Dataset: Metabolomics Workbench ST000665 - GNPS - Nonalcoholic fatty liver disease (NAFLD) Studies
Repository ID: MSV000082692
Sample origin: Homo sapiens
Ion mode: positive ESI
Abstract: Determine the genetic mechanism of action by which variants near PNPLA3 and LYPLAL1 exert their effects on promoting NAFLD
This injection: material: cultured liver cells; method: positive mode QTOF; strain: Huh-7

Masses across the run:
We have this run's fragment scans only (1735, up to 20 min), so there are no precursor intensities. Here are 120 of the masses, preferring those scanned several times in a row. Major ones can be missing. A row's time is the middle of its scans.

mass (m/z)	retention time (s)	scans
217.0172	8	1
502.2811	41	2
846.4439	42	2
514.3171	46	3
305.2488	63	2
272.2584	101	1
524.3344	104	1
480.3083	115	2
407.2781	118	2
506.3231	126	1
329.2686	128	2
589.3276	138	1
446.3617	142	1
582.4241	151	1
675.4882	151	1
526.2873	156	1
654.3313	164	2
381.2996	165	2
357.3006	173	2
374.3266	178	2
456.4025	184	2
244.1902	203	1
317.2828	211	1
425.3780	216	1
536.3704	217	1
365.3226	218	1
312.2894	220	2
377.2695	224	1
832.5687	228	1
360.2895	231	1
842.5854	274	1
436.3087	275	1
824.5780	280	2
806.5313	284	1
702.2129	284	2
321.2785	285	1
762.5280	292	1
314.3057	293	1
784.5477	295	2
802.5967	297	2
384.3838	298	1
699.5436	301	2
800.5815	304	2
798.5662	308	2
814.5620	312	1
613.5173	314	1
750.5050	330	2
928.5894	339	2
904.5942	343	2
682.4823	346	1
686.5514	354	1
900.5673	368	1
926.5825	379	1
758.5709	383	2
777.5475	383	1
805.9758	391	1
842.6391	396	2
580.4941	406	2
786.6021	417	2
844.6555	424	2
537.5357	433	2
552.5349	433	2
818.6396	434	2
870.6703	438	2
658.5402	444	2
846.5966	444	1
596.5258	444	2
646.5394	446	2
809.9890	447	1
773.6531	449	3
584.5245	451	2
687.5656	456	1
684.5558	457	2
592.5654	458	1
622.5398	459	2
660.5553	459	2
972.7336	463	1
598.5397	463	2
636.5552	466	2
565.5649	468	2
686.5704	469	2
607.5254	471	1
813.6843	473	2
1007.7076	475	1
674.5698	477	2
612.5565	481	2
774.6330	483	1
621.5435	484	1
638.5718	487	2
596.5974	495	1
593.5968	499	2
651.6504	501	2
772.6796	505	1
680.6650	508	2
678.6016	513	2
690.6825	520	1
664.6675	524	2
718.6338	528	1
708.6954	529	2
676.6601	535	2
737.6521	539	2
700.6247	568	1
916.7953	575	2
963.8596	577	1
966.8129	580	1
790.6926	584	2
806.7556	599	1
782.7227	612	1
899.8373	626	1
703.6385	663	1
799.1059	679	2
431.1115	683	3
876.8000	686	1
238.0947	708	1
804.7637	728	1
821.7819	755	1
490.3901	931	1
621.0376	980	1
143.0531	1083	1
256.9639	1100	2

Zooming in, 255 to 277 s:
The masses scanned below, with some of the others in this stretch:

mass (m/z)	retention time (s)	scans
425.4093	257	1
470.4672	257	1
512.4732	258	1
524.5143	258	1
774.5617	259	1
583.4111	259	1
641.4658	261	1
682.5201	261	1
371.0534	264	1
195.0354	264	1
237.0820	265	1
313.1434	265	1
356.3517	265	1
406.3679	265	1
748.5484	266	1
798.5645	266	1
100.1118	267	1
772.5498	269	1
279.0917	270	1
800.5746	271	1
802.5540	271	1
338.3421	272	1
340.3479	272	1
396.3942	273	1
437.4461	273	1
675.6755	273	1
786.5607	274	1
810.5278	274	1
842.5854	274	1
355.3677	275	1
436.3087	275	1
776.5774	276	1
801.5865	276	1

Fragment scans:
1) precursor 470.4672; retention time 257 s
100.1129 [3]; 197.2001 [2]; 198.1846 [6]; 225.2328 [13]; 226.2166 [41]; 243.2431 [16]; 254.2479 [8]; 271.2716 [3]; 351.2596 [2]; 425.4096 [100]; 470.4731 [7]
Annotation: Candidate ion formulas, none certain: C28H60N3O2+ 0.20. Losses from the precursor: C2H7N to 425.4096.

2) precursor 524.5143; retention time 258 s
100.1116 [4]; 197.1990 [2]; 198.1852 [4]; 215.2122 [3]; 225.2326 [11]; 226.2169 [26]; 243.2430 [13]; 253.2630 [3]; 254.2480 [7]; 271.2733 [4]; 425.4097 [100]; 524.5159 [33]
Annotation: Candidate ion formulas, none certain: C32H66N3O2+ 0.35.

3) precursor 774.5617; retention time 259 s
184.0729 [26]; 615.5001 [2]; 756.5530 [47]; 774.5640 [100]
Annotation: Likely the lipid PC 34:2;O (C42H80NO9P, [M+H]+).
Assigned peaks: 774.5640: precursor; 756.5530: C42H79NO8P+ loss of H2O; 184.0729: C5H15NO4P+

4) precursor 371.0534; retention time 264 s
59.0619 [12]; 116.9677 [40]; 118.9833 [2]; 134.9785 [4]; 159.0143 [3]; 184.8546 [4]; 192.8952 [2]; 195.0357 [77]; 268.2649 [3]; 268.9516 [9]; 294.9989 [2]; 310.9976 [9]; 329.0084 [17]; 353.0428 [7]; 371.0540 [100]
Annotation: Reads as metal adduct ion.

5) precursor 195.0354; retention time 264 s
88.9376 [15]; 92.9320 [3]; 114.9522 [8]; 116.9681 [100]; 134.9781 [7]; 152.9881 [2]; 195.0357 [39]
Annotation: Reads as inorganic or metal-containing ion.

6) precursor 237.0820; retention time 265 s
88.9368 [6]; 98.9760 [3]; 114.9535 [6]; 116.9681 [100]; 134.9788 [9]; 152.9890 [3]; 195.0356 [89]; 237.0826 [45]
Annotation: Reads as inorganic or metal-containing ion.

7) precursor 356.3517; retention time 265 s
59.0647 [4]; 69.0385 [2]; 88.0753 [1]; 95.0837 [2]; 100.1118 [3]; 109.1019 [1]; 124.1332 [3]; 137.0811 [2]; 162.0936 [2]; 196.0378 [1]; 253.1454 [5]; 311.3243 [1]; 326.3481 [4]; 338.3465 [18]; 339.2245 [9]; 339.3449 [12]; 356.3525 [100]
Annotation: Tentative composition C22H46NO2+.

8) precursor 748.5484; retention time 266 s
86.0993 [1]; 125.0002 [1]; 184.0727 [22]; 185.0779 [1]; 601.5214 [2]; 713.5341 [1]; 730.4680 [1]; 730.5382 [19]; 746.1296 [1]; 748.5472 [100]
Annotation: Tentative composition C40H79NO9P+.
Assigned peaks: 748.5472: precursor; 730.5382: C40H77NO8P+ loss of H2O; 601.5214: C39H69O4+; 184.0727: C5H15NO4P+; 125.0002: C2H6O4P+

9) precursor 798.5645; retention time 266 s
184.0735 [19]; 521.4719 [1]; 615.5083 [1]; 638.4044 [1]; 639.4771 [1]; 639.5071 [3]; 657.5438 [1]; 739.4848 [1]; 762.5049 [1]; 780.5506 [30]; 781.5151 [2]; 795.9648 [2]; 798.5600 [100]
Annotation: Likely formula C44H80NO9P ([M+H]+, ion C44H81NO9P+). Class: Glycerophospholipids.
Assigned peaks: 798.5600: precursor; 780.5506: C44H79NO8P+ loss of H2O; 184.0735: C5H15NO4P+

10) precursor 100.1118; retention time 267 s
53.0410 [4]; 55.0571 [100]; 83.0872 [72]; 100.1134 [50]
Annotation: Tentative composition C6H14N+. A better scan would help confirm this.

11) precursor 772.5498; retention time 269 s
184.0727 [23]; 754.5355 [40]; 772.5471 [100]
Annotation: A weak lead: PC 34:3;O, C42H78NO9P, [M+H]+. This ion alone may not settle the call.
Assigned peaks: 772.5471: precursor; 754.5355: C42H77NO8P+ loss of H2O; 184.0727: C5H15NO4P+

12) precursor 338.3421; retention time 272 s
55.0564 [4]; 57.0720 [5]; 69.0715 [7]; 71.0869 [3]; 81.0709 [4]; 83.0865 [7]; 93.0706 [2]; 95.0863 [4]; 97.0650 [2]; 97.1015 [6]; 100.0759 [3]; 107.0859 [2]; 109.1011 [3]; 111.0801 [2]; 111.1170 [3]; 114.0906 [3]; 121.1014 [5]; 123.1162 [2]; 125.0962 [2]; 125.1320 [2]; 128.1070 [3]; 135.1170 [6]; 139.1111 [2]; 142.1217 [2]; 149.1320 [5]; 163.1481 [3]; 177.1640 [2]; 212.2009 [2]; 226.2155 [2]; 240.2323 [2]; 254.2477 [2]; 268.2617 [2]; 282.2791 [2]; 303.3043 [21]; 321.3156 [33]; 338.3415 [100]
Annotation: C22H43NO, seen as [M+H]+: FA 22:1 amide. Double-bond position and branching are not determined. Belongs to fatty acid amide.
Assigned peaks: 338.3415: precursor; 321.3156: C22H41O+ loss of NH3; 303.3043: C22H39+ loss of H2O + NH3; 254.2477: C16H32NO+ loss of C6H12; 240.2323: C15H30NO+ loss of C7H14; 226.2155: C14H28NO+ loss of C8H16; 212.2009: C13H26NO+ loss of C9H18; 177.1640: C13H21+; 163.1481: C12H19+; 149.1320: C11H17+; 139.1111: C9H15O+ loss of C13H29N; 135.1170: C10H15+; 128.1070: C7H14NO+; 125.1320: C9H17+; 125.0962: C8H13O+; 123.1162: C9H15+; 121.1014: C9H13+; 114.0906: C6H12NO+; 111.1170: C8H15+; 111.0801: C7H11O+; 109.1011: C8H13+; 107.0859: C8H11+; 100.0759: C5H10NO+; 97.1015: C7H13+; 97.0650: C6H9O+; 95.0863: C7H11+; 93.0706: C7H9+; 83.0865: C6H11+; 81.0709: C6H9+

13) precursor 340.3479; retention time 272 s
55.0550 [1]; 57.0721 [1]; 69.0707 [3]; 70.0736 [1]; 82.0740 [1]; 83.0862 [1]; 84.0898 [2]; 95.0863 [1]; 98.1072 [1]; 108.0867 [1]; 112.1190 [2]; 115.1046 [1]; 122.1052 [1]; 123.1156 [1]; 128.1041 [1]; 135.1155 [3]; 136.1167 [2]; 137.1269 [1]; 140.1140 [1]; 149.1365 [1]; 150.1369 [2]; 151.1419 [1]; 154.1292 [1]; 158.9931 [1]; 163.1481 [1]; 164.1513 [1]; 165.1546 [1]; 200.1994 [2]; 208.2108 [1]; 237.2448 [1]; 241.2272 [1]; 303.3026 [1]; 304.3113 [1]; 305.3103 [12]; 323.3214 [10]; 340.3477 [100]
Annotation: Tentative composition C22H44NO+. What was isolated is the M+2 isotope of that ion.

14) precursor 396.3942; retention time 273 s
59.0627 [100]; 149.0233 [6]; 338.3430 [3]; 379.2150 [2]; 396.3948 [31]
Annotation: Tentative composition C24H50N3O+. This ion alone may not settle the call. Much of the strong signal is not assigned to this ion.

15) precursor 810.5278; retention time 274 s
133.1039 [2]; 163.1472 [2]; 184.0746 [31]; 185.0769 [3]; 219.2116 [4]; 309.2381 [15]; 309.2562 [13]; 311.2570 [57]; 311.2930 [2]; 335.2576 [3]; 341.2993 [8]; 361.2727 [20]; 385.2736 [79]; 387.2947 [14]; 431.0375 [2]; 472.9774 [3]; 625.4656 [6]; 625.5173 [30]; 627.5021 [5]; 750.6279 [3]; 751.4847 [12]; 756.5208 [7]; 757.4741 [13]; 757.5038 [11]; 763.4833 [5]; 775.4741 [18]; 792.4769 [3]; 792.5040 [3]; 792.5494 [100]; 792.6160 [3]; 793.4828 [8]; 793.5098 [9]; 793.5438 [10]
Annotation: The ion is C44H77NO10P+. Class: Glycerophospholipids.
Assigned peaks: 757.5038: C41H74O10P+ loss of C3H3N; 756.5208: C41H75NO9P+ loss of C3H2O; 387.2947: C28H37N+•; 361.2727: C23H37O3+; 311.2570: C19H35O3+; 309.2562: C16H38O3P+; 184.0746: C5H15NO4P+

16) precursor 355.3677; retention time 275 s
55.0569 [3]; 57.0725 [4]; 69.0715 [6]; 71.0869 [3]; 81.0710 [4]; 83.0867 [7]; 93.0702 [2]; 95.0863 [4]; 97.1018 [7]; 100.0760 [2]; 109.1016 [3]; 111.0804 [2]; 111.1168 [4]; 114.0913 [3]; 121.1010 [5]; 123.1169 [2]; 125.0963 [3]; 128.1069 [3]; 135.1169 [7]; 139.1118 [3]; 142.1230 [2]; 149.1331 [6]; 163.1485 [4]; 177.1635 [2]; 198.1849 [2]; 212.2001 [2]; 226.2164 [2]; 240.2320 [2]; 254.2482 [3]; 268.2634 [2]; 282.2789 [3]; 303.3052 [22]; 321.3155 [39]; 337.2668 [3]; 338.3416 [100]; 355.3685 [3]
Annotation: Elutes with scan 12, and the two masses fit one molecule, C22H43NO, as [M+H]+ there and [M+NH4]+ here. So this ion is probably C22H47N2O+.
Assigned peaks: 355.3685: precursor; 338.3416: C22H44NO+ loss of NH3; 149.1331: C11H17+; 135.1169: C10H15+; 121.1010: C9H13+; 97.1018: C7H13+; 95.0863: C7H11+

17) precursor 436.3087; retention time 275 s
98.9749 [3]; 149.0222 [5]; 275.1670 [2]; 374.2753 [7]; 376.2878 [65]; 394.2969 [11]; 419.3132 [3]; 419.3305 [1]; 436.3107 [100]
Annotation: Candidate ion formulas, none certain: C22H46NO5S+ 0.59. If C22H46NO5S+: fragment formulas: 394.2969 C20H44NO4S+, 376.2878 C20H42NO3S+, 374.2753 C20H40NO3S+, 98.9749 H3O4S+. Losses from the precursor: C2H4O2 to 376.2878.

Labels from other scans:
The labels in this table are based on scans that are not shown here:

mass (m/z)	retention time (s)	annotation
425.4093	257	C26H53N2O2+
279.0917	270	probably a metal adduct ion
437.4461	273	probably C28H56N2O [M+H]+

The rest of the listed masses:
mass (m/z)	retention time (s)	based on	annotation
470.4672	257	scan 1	not assigned
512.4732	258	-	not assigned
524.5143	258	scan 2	not assigned
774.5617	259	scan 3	likely PC 34:2;O, C42H80NO9P [M+H]+
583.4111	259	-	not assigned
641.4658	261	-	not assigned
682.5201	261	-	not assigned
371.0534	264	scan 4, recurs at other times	probably a metal adduct ion (perhaps background, or a peak's tail)
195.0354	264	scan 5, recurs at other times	probably an inorganic or metal-containing ion (perhaps background, or a peak's tail)
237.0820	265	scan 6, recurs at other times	probably an inorganic or metal-containing ion (perhaps background, or a peak's tail)
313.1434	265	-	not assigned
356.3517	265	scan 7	tentatively C22H46NO2+
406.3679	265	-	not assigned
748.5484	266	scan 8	tentatively C40H79NO9P+
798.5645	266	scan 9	probably C44H80NO9P [M+H]+
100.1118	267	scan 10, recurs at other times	tentatively C6H14N+ (perhaps background, or a peak's tail)
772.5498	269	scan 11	tentatively PC 34:3;O, C42H78NO9P [M+H]+
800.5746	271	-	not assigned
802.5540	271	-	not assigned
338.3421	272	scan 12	putatively FA 22:1 amide, C22H43NO [M+H]+, usually a lab contaminant
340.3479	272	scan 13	perhaps an isotope peak of C22H44NO+
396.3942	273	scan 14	tentatively C24H50N3O+ (the spectrum may be mixed)
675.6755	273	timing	probably [2M+H]+ of the molecule that gives 338.3421 (putatively FA 22:1 amide), usually a lab contaminant
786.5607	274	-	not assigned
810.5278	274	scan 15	C44H77NO10P+
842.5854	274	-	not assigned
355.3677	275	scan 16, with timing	probably [M+NH4]+ of the molecule that gives 338.3421 (putatively FA 22:1 amide), usually a lab contaminant
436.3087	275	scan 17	not assigned
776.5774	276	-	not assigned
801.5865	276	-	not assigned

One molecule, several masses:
- At 272 s, 3 masses probably come from one molecule, putatively FA 22:1 amide (C22H43NO), usually a lab contaminant: 338.3421 [M+H]+, 355.3677 [M+NH4]+ and 675.6755 [2M+H]+.